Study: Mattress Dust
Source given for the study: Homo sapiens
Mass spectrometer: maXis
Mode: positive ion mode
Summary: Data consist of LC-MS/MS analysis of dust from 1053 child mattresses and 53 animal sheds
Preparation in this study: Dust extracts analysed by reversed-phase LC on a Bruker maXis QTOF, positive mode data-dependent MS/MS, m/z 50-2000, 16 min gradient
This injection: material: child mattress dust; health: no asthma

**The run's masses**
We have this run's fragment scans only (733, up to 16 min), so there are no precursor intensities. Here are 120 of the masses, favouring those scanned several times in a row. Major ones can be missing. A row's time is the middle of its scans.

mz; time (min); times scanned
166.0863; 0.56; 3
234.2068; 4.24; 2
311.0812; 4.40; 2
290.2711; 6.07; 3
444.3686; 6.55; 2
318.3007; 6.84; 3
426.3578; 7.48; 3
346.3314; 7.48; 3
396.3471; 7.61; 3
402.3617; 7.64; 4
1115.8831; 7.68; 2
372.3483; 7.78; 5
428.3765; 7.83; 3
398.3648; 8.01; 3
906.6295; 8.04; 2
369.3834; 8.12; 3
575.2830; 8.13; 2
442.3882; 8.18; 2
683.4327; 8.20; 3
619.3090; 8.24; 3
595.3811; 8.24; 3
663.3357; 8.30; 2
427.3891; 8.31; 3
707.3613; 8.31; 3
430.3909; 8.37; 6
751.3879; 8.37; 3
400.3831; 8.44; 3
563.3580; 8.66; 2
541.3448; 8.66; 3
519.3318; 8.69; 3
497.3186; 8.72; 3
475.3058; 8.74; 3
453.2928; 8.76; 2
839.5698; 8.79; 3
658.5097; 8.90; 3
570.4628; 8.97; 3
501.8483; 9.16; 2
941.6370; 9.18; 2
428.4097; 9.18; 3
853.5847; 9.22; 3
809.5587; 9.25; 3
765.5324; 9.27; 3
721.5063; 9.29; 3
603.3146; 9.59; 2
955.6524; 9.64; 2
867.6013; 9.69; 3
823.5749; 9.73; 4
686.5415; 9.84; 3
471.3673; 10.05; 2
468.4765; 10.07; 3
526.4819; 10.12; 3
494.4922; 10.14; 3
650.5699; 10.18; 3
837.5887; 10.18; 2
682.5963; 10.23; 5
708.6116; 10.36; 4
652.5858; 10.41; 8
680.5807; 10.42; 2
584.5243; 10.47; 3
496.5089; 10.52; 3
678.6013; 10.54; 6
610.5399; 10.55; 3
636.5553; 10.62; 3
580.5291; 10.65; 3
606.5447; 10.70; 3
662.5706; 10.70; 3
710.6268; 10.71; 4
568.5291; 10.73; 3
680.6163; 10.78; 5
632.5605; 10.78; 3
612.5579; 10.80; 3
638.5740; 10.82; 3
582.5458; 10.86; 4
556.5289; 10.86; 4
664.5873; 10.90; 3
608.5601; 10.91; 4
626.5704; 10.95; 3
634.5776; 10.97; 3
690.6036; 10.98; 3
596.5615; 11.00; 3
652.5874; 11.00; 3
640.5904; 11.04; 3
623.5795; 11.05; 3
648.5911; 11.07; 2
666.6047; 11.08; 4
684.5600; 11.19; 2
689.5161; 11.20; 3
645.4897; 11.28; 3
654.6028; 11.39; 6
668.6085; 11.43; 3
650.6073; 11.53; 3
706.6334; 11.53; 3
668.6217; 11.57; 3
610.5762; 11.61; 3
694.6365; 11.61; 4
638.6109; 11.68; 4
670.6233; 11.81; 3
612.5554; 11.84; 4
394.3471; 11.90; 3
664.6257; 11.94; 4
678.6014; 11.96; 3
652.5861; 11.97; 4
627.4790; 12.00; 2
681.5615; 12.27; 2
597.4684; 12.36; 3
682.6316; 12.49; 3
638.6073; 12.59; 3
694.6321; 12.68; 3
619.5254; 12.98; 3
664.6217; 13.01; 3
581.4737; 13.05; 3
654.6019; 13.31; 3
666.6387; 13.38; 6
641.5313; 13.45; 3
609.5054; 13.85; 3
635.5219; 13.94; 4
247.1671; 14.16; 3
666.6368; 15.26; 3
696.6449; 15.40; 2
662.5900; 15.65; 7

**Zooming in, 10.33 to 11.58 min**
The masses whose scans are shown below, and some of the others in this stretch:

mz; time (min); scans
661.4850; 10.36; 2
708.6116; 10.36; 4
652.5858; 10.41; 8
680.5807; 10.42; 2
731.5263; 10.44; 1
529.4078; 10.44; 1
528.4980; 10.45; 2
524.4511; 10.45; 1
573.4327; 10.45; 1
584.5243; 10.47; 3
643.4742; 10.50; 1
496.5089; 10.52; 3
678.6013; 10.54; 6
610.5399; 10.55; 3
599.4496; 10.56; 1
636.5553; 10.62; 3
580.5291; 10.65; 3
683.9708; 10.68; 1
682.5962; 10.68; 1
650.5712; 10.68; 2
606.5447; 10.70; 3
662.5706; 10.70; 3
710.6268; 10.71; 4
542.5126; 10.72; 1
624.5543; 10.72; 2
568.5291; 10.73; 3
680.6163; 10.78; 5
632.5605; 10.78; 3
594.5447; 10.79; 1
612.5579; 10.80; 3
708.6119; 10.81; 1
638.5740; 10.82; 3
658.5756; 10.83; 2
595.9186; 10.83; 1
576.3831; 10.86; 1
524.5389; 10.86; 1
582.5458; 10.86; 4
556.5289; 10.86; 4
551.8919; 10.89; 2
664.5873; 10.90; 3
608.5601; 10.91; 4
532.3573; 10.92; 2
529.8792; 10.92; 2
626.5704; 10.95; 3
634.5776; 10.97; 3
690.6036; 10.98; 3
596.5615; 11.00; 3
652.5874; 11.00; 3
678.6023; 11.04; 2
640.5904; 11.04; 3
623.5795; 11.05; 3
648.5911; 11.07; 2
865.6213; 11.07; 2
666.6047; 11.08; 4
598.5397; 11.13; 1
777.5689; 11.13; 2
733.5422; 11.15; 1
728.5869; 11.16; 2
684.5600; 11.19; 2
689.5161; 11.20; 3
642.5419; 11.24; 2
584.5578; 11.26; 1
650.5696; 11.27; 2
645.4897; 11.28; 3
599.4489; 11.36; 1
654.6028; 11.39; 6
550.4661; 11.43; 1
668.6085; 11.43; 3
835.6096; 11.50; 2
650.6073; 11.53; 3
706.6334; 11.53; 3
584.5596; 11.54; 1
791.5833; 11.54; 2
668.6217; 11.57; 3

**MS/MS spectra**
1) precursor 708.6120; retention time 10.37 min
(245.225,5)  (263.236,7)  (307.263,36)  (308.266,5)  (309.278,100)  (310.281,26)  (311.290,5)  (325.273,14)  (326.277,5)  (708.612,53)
Best ion formula, uncertain: C43H82NO6+.
Assigned peaks: m/z 245.225 C18H29+; m/z 263.236 C18H31O+; m/z 307.263 C20H35O2+; m/z 309.278 C20H37O2+; m/z 325.273 C20H37O3+; m/z 708.612 C43H82NO6+ (precursor)

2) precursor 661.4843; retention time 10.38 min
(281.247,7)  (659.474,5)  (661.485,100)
Tentatively CCCCCCCCCCCCCCCCOCCOCCOCCOCCOCCOCCOCCOCCOCCO or a related isomer (C34H70O10, [M+Na]+). This ion alone may not settle the call.

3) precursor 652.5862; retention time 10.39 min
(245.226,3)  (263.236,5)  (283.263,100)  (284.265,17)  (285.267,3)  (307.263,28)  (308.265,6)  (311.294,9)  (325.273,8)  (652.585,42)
Ion C40H78NO5+, likely [M+NH4]+ of C40H74O5; structure open.
Chance of each structure for C40H74O5 [M+NH4]+: CCCCCC=CCC=CCCCCCCCC(=O)OCCOCCOC(=O)CCCCCCCCCCCCCCCCC (in silico) (0.16); other (0.84)
Assigned peaks: m/z 263.236 C18H31O+; m/z 307.263 C20H35O2+; m/z 311.294 C20H39O2+; m/z 325.273 C20H37O3+; m/z 652.585 C40H78NO5+ (precursor)

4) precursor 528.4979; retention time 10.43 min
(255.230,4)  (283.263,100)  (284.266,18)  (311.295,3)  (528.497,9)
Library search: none. Tentative formulas, best first: C32H66NO4+ 0.57.

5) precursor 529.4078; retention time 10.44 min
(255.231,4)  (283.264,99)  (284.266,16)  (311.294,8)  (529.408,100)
Ion C28H58NaO7+, likely [M+Na]+ of C28H58O7; structure open. This ion alone may not settle the call.
Assigned peaks: m/z 311.294 C20H39O2+; m/z 529.408 C28H58NaO7+ (precursor)

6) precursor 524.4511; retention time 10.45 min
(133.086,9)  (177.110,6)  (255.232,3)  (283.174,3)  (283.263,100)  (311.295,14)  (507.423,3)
Appears at about the same time as scan 5, and together they fit one molecule, C28H58O7, as [M+Na]+ there and [M+NH4]+ here. Tentatively CCCCCCCCCCCCCCCCOCCOCCOCCOCCOCCOCCO or a related isomer (C28H58O7, [M+NH4]+).

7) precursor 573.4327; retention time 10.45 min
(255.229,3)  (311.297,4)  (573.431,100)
Ion C30H62NaO8+, likely [M+Na]+ of C30H62O8; structure open. This ion alone may not settle the call.
Assigned peaks: m/z 255.229 C16H31O2+; m/z 311.297 C20H39O2+; m/z 573.431 C30H62NaO8+ (precursor)

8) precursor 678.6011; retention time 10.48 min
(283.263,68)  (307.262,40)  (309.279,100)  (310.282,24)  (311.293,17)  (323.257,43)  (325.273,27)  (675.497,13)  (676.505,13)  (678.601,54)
Ion C42H80NO5+, likely [M+NH4]+ of C42H76O5; structure open.
Assigned peaks: m/z 307.262 C20H35O2+; m/z 309.279 C20H37O2+; m/z 311.293 C20H39O2+; m/z 323.257 C20H35O3+; m/z 325.273 C20H37O3+; m/z 678.601 C42H80NO5+ (precursor)

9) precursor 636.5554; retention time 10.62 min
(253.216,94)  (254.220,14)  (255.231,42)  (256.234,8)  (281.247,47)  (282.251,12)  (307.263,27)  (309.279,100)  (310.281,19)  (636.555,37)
Best ion formula, uncertain: C39H74NO5+.
Assigned peaks: m/z 253.216 C16H29O2+; m/z 255.231 C16H31O2+; m/z 281.247 C18H33O2+; m/z 307.263 C20H35O2+; m/z 309.279 C20H37O2+; m/z 636.555 C39H74NO5+ (precursor)

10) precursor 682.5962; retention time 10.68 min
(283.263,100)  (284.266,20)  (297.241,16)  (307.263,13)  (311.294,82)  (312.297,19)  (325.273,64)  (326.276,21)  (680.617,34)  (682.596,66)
Best ion formula, uncertain: C41H80NO6+.
Assigned peaks: m/z 297.241 C18H33O3+; m/z 307.263 C20H35O2+; m/z 311.294 C20H39O2+; m/z 325.273 C20H37O3+; m/z 682.596 C41H80NO6+ (precursor)

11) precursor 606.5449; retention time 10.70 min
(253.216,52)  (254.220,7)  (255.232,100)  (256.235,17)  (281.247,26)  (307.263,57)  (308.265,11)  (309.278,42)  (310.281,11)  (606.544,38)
Best ion formula, uncertain: C38H72NO4+.
Chance of each structure for C38H72NO4 [M]+: CCCCCC=CCC=CCCCCCCCC(=O)OCC[N+](C)(C)CCOC(=O)CCCCCCCCCCCCC (in silico) (0.21); other (0.79)
Assigned peaks: m/z 253.216 C16H29O2+; m/z 255.232 C16H31O2+; m/z 281.247 C18H33O2+; m/z 307.263 C20H35O2+; m/z 309.278 C20H37O2+; m/z 606.544 C38H72NO4+ (precursor)

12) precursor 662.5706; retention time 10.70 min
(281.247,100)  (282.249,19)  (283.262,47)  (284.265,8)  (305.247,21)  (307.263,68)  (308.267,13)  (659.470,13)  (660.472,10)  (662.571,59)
Best ion formula, uncertain: C41H76NO5+.
Assigned peaks: m/z 281.247 C18H33O2+; m/z 305.247 C20H33O2+; m/z 307.263 C20H35O2+; m/z 662.571 C41H76NO5+ (precursor)

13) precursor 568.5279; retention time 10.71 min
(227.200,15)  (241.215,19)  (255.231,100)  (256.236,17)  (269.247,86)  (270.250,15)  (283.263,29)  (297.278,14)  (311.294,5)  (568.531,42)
Best ion formula, uncertain: C35H70NO4+.
Assigned peaks: m/z 227.200 C14H27O2+; m/z 241.215 C15H29O2+; m/z 255.231 C16H31O2+; m/z 269.247 C17H33O2+; m/z 297.278 C19H37O2+; m/z 311.294 C20H39O2+; m/z 568.531 C35H70NO4+ (precursor)

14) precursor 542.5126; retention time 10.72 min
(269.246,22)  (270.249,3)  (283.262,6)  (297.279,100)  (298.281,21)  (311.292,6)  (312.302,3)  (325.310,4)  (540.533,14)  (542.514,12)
Best ion formula, uncertain: C33H68NO4+.
Chance of each structure for C33H64O4 [M+NH4]+: [(2S)-2-tetradecanoyloxypropyl] hexadecanoate, CCCCCCCCCCCCCCCC(=O)OCC(C)OC(=O)CCCCCCCCCCCCC (0.16); 2-tetradecanoyloxypentyl tetradecanoate, CCCCCCCCCCCCCC(=O)OCC(CCC)OC(=O)CCCCCCCCCCCCC (0.06); other (0.78)
Assigned peaks: m/z 269.246 C17H33O2+; m/z 297.279 C19H37O2+; m/z 311.292 C20H39O2+; m/z 325.310 C21H41O2+; m/z 542.514 C33H68NO4+ (precursor)

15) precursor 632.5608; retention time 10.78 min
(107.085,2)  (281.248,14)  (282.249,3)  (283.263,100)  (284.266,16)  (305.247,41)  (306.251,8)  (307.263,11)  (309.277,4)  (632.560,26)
Best ion formula, uncertain: C40H74NO4+. This ion alone may not settle the call.
Assigned peaks: m/z 281.248 C18H33O2+; m/z 305.247 C20H33O2+; m/z 307.263 C20H35O2+; m/z 309.277 C20H37O2+; m/z 632.560 C40H74NO4+ (precursor)

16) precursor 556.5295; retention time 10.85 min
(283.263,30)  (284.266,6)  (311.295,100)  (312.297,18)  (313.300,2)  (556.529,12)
Best ion formula, uncertain: C34H70NO4+.
Assigned peaks: m/z 311.295 C20H39O2+; m/z 556.529 C34H70NO4+ (precursor)

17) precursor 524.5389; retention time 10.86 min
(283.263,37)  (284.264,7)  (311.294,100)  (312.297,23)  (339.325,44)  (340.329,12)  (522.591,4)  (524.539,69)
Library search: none. Tentative formulas, best first: C34H70NO2+ 0.43.

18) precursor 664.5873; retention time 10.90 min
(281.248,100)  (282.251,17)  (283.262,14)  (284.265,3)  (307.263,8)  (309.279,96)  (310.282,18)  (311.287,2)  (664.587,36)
Best ion formula, uncertain: C41H78NO5+.
Assigned peaks: m/z 281.248 C18H33O2+; m/z 307.263 C20H35O2+; m/z 309.279 C20H37O2+; m/z 664.587 C41H78NO5+ (precursor)

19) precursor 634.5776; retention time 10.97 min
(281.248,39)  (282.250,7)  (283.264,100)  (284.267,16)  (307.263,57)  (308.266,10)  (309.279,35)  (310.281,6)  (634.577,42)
Ion C40H76NO4+, likely [M]+ of C40H76NO4; structure open.
Chance of each structure for C40H76NO4 [M]+: CCCCCC=CCC=CCCCCCCCC(=O)OCC[N+](C)(C)CCOC(=O)CCCCCCCCCCCCCCC (in silico) (0.20); other (0.80)
Assigned peaks: m/z 281.248 C18H33O2+; m/z 307.263 C20H35O2+; m/z 309.279 C20H37O2+; m/z 634.577 C40H76NO4+ (precursor)

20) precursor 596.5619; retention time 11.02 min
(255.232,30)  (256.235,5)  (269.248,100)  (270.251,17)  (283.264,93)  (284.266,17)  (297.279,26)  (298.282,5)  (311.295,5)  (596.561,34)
The ion is C37H74NO4+.
Assigned peaks: m/z 255.232 C16H31O2+; m/z 269.248 C17H33O2+; m/z 297.279 C19H37O2+; m/z 311.295 C20H39O2+; m/z 596.561 C37H74NO4+ (precursor)

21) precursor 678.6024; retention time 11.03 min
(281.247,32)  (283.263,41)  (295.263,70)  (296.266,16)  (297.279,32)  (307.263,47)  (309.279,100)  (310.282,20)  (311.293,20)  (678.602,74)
Best ion formula, uncertain: C42H80NO5+.
Chance of each structure for C42H79NO5 [M+H]+: CCCCCCCCC=CCCCCCCCC(=O)OCCN(CCO)CCOC(=O)CCCCCCCC=CCCCCCCCC (0.20); other (0.80)
Assigned peaks: m/z 281.247 C18H33O2+; m/z 295.263 C19H35O2+; m/z 297.279 C19H37O2+; m/z 307.263 C20H35O2+; m/z 309.279 C20H37O2+; m/z 311.293 C20H39O2+; m/z 678.602 C42H80NO5+ (precursor)

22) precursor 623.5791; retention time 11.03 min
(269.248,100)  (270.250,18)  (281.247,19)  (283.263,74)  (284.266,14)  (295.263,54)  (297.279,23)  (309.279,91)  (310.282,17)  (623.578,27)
Best ion formula, uncertain: C38H75N2O4+. This ion alone may not settle the call.
Assigned peaks: m/z 269.248 C17H33O2+; m/z 281.247 C18H33O2+; m/z 295.263 C19H35O2+; m/z 297.279 C19H37O2+; m/z 309.279 C20H37O2+; m/z 623.578 C38H75N2O4+ (precursor)

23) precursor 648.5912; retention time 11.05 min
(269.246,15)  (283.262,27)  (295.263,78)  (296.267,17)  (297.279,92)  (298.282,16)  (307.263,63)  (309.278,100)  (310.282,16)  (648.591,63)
Best ion formula, uncertain: C41H78NO4+. This ion alone may not settle the call.
Assigned peaks: m/z 269.246 C17H33O2+; m/z 295.263 C19H35O2+; m/z 297.279 C19H37O2+; m/z 307.263 C20H35O2+; m/z 309.278 C20H37O2+; m/z 648.591 C41H78NO4+ (precursor)

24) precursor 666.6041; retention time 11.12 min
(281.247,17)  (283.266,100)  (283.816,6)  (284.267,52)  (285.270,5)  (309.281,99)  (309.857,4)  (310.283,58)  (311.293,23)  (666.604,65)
Ion C41H80NO5+, likely [M]+ of C41H80NO5; structure open.
Chance of each structure for C41H80NO5 [M]+: CCCCCCCCC=CCCCCCCCC(=O)OCC[N+](C)(CCO)CCOC(=O)CCCCCCCCCCCCCCC (in silico) (0.20); other (0.80)
Assigned peaks: m/z 281.247 C18H33O2+; m/z 309.281 C20H37O2+; m/z 311.293 C20H39O2+; m/z 666.604 C41H80NO5+ (precursor)

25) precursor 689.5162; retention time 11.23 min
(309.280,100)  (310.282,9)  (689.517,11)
Ion C36H74NaO10+, likely [M+Na]+ of C36H74O10; structure open. This ion alone may not settle the call.
Assigned peaks: m/z 309.280 C20H37O2+; m/z 689.517 C36H74NaO10+ (precursor)

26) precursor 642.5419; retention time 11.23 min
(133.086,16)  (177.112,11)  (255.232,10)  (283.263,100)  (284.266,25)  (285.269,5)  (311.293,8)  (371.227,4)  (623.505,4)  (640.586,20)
Best ion formula, uncertain: C34H74NO9+. The selected precursor is its M+2 isotope peak.

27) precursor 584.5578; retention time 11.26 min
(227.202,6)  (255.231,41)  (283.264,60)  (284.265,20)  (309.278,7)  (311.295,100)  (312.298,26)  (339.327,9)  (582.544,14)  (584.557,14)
Ion C36H74NO4+, likely [M+NH4]+ of C36H70O4; structure open.
Assigned peaks: m/z 227.202 C14H27O2+; m/z 255.231 C16H31O2+; m/z 309.278 C20H37O2+; m/z 311.295 C20H39O2+; m/z 339.327 C22H43O2+; m/z 584.557 C36H74NO4+ (precursor)

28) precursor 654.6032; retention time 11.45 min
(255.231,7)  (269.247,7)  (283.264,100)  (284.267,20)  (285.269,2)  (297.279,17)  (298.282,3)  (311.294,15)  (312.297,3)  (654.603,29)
Best ion formula, uncertain: C40H80NO5+.
Assigned peaks: m/z 255.231 C16H31O2+; m/z 269.247 C17H33O2+; m/z 297.279 C19H37O2+; m/z 311.294 C20H39O2+; m/z 654.603 C40H80NO5+ (precursor)

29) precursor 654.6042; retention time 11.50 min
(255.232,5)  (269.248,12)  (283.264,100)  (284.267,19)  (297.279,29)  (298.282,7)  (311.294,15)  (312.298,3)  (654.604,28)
Best ion formula, uncertain: C40H80NO5+.
Assigned peaks: m/z 255.232 C16H31O2+; m/z 269.248 C17H33O2+; m/z 297.279 C19H37O2+; m/z 311.294 C20H39O2+; m/z 654.604 C40H80NO5+ (precursor)

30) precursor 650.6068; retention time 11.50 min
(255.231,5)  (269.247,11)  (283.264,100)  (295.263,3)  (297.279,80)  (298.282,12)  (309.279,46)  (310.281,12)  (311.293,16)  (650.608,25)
Best ion formula, uncertain: C41H80NO4+. This ion alone may not settle the call.
Assigned peaks: m/z 255.231 C16H31O2+; m/z 269.247 C17H33O2+; m/z 297.279 C19H37O2+; m/z 309.279 C20H37O2+; m/z 311.293 C20H39O2+; m/z 650.608 C41H80NO4+ (precursor)

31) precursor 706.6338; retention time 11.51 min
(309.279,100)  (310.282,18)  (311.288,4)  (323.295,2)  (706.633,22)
Ion C44H84NO5+, likely [M]+ of C44H84NO5; structure open.
Chance of each structure for C44H84NO5 [M]+: CCCCCCCCC=CCCCCCCCC(=O)OCC[N+](C)(CCOC(=O)CCCCCCCC=CCCCCCCCC)CC(C)O (0.09); CCCCCCCCC=CCCCCCCCC(=O)OCC[N+](C)(CCOC)CCOC(=O)CCCCCCCC=CCCCCCCCC (in silico) (0.04); CCCCCCCCC=CCCCCCCCC(=O)OCC[N+](C)(CCCO)CCOC(=O)CCCCCCCC=CCCCCCCCC (in silico) (0.04); other (0.83)
Assigned peaks: m/z 309.279 C20H37O2+; m/z 706.633 C44H84NO5+ (precursor)

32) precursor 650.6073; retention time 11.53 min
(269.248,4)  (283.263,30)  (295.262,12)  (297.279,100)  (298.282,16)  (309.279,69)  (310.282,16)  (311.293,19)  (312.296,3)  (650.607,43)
Best ion formula, uncertain: C41H80NO4+. This ion alone may not settle the call.
Assigned peaks: m/z 295.262 C19H35O2+; m/z 297.279 C19H37O2+; m/z 309.279 C20H37O2+; m/z 311.293 C20H39O2+; m/z 650.607 C41H80NO4+ (precursor)

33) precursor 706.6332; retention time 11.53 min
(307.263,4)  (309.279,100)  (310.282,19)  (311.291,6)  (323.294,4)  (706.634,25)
Ion C44H84NO5+, likely [M]+ of C44H84NO5; structure open.
Chance of each structure for C44H84NO5 [M]+: CCCCCCCCC=CCCCCCCCC(=O)OCC[N+](C)(CCOC(=O)CCCCCCCC=CCCCCCCCC)CC(C)O (0.09); CCCCCCCCC=CCCCCCCCC(=O)OCC[N+](C)(CCOC)CCOC(=O)CCCCCCCC=CCCCCCCCC (in silico) (0.04); CCCCCCCCC=CCCCCCCCC(=O)OCC[N+](C)(CCCO)CCOC(=O)CCCCCCCC=CCCCCCCCC (in silico) (0.04); other (0.83)
Assigned peaks: m/z 307.263 C20H35O2+; m/z 309.279 C20H37O2+; m/z 311.291 C20H39O2+; m/z 323.294 C21H39O2+; m/z 706.634 C44H84NO5+ (precursor)

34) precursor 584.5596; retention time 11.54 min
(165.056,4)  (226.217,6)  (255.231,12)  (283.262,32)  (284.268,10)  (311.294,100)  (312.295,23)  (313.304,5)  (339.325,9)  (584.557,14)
Ion C36H74NO4+, likely [M+NH4]+ of C36H70O4; structure open.
Assigned peaks: m/z 226.217 C14H28NO+; m/z 255.231 C16H31O2+; m/z 311.294 C20H39O2+; m/z 339.325 C22H43O2+; m/z 584.557 C36H74NO4+ (precursor)

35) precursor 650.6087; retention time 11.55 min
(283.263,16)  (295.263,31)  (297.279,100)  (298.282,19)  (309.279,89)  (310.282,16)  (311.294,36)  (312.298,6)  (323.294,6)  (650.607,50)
Best ion formula, uncertain: C41H80NO4+. This ion alone may not settle the call.
Assigned peaks: m/z 295.263 C19H35O2+; m/z 297.279 C19H37O2+; m/z 309.279 C20H37O2+; m/z 311.294 C20H39O2+; m/z 323.294 C21H39O2+; m/z 650.607 C41H80NO4+ (precursor)

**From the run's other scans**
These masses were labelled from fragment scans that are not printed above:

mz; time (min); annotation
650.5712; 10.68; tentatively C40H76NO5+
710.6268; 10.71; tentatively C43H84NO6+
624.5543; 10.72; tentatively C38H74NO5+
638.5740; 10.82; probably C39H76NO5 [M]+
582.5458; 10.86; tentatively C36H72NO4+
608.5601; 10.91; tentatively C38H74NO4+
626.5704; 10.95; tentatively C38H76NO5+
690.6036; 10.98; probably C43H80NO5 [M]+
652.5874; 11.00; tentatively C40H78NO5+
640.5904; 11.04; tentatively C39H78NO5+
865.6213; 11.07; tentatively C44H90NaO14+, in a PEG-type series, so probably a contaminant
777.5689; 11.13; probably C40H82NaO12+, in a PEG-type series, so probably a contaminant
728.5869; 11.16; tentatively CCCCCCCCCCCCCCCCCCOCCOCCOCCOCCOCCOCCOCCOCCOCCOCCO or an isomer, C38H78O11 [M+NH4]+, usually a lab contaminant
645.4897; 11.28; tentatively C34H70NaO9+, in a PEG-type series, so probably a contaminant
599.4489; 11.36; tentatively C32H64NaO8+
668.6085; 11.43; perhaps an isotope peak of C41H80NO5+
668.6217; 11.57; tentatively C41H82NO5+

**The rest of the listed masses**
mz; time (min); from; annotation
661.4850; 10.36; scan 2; tentatively CCCCCCCCCCCCCCCCOCCOCCOCCOCCOCCOCCOCCOCCOCCO or an isomer, C34H70O10 [M+Na]+, usually a lab contaminant
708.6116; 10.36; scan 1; tentatively C43H82NO6+
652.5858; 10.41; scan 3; probably C40H74O5 [M+NH4]+
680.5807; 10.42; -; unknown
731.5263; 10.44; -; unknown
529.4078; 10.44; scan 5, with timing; probably [M+Na]+ of the molecule that gives 524.4511 (tentatively CCCCCCCCCCCCCCCCOCCOCCOCCOCCOCCOCCO or an isomer), usually a lab contaminant
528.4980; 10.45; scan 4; unknown
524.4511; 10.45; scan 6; tentatively CCCCCCCCCCCCCCCCOCCOCCOCCOCCOCCOCCO or an isomer, C28H58O7 [M+NH4]+, usually a lab contaminant
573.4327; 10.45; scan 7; probably C30H62O8 [M+Na]+
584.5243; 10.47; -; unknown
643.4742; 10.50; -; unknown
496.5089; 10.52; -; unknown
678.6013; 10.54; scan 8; probably C42H76O5 [M+NH4]+
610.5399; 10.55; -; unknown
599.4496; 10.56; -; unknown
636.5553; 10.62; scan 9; tentatively C39H74NO5+
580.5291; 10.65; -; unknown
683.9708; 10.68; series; probably a PEG-type polymer or detergent, one of a series with steps of C2H4O
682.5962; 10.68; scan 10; tentatively C41H80NO6+
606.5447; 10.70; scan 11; tentatively C38H72NO4+
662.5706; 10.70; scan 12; tentatively C41H76NO5+
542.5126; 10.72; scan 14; tentatively C33H68NO4+
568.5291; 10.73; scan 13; tentatively C35H70NO4+
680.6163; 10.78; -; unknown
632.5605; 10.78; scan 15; tentatively C40H74NO4+
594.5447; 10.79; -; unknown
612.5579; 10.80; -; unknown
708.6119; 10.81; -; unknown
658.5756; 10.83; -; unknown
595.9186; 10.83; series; probably a PEG-type polymer or detergent, one of a series with steps of C2H4O
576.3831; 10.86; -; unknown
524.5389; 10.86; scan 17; unknown
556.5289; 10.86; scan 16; tentatively C34H70NO4+
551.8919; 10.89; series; probably a PEG-type polymer or detergent, one of a series with steps of C2H4O
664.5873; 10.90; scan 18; tentatively C41H78NO5+
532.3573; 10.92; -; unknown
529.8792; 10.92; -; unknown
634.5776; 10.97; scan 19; probably C40H76NO4 [M]+
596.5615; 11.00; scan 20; C37H74NO4+
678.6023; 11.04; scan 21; tentatively C42H80NO5+
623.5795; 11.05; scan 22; tentatively C38H75N2O4+
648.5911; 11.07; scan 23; tentatively C41H78NO4+
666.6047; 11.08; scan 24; probably C41H80NO5 [M]+
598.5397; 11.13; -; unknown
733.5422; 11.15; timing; probably [M+Na]+ of the molecule that gives 728.5869 (C38H78O11), usually a lab contaminant
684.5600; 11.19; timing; probably [M+NH4]+ of the molecule that gives 689.5161 (C36H74O10), in a PEG-type series, so probably a contaminant
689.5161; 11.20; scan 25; probably C36H74O10 [M+Na]+, in a PEG-type series, so probably a contaminant
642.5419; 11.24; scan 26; perhaps an isotope peak of C34H74NO9+
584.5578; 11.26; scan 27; probably C36H70O4 [M+NH4]+
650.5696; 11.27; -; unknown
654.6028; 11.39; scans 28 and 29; tentatively C40H80NO5+
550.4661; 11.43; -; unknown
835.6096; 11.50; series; probably a PEG-type polymer or detergent, one of a series with steps of C2H4O
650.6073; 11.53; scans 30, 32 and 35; tentatively C41H80NO4+
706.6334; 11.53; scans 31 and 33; probably C44H84NO5 [M]+
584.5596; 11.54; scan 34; probably C36H70O4 [M+NH4]+
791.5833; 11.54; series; probably a PEG-type polymer or detergent, one of a series with steps of C2H4O

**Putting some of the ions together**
- At 10.45 min, 2 masses probably come from one molecule, tentatively CCCCCCCCCCCCCCCCOCCOCCOCCOCCOCCOCCO or an isomer (C28H58O7), usually a lab contaminant: 524.4511 [M+NH4]+ and 529.4078 [M+Na]+.
- At 11.16 min, 2 masses probably come from one molecule, tentatively CCCCCCCCCCCCCCCCCCOCCOCCOCCOCCOCCOCCOCCOCCOCCOCCO or an isomer (C38H78O11), usually a lab contaminant: 728.5869 [M+NH4]+ and 733.5422 [M+Na]+.
- At 11.20 min, 2 masses probably come from one molecule, C36H74O10, in a PEG-type series, so probably a contaminant: 689.5161 [M+Na]+ and 684.5600 [M+NH4]+.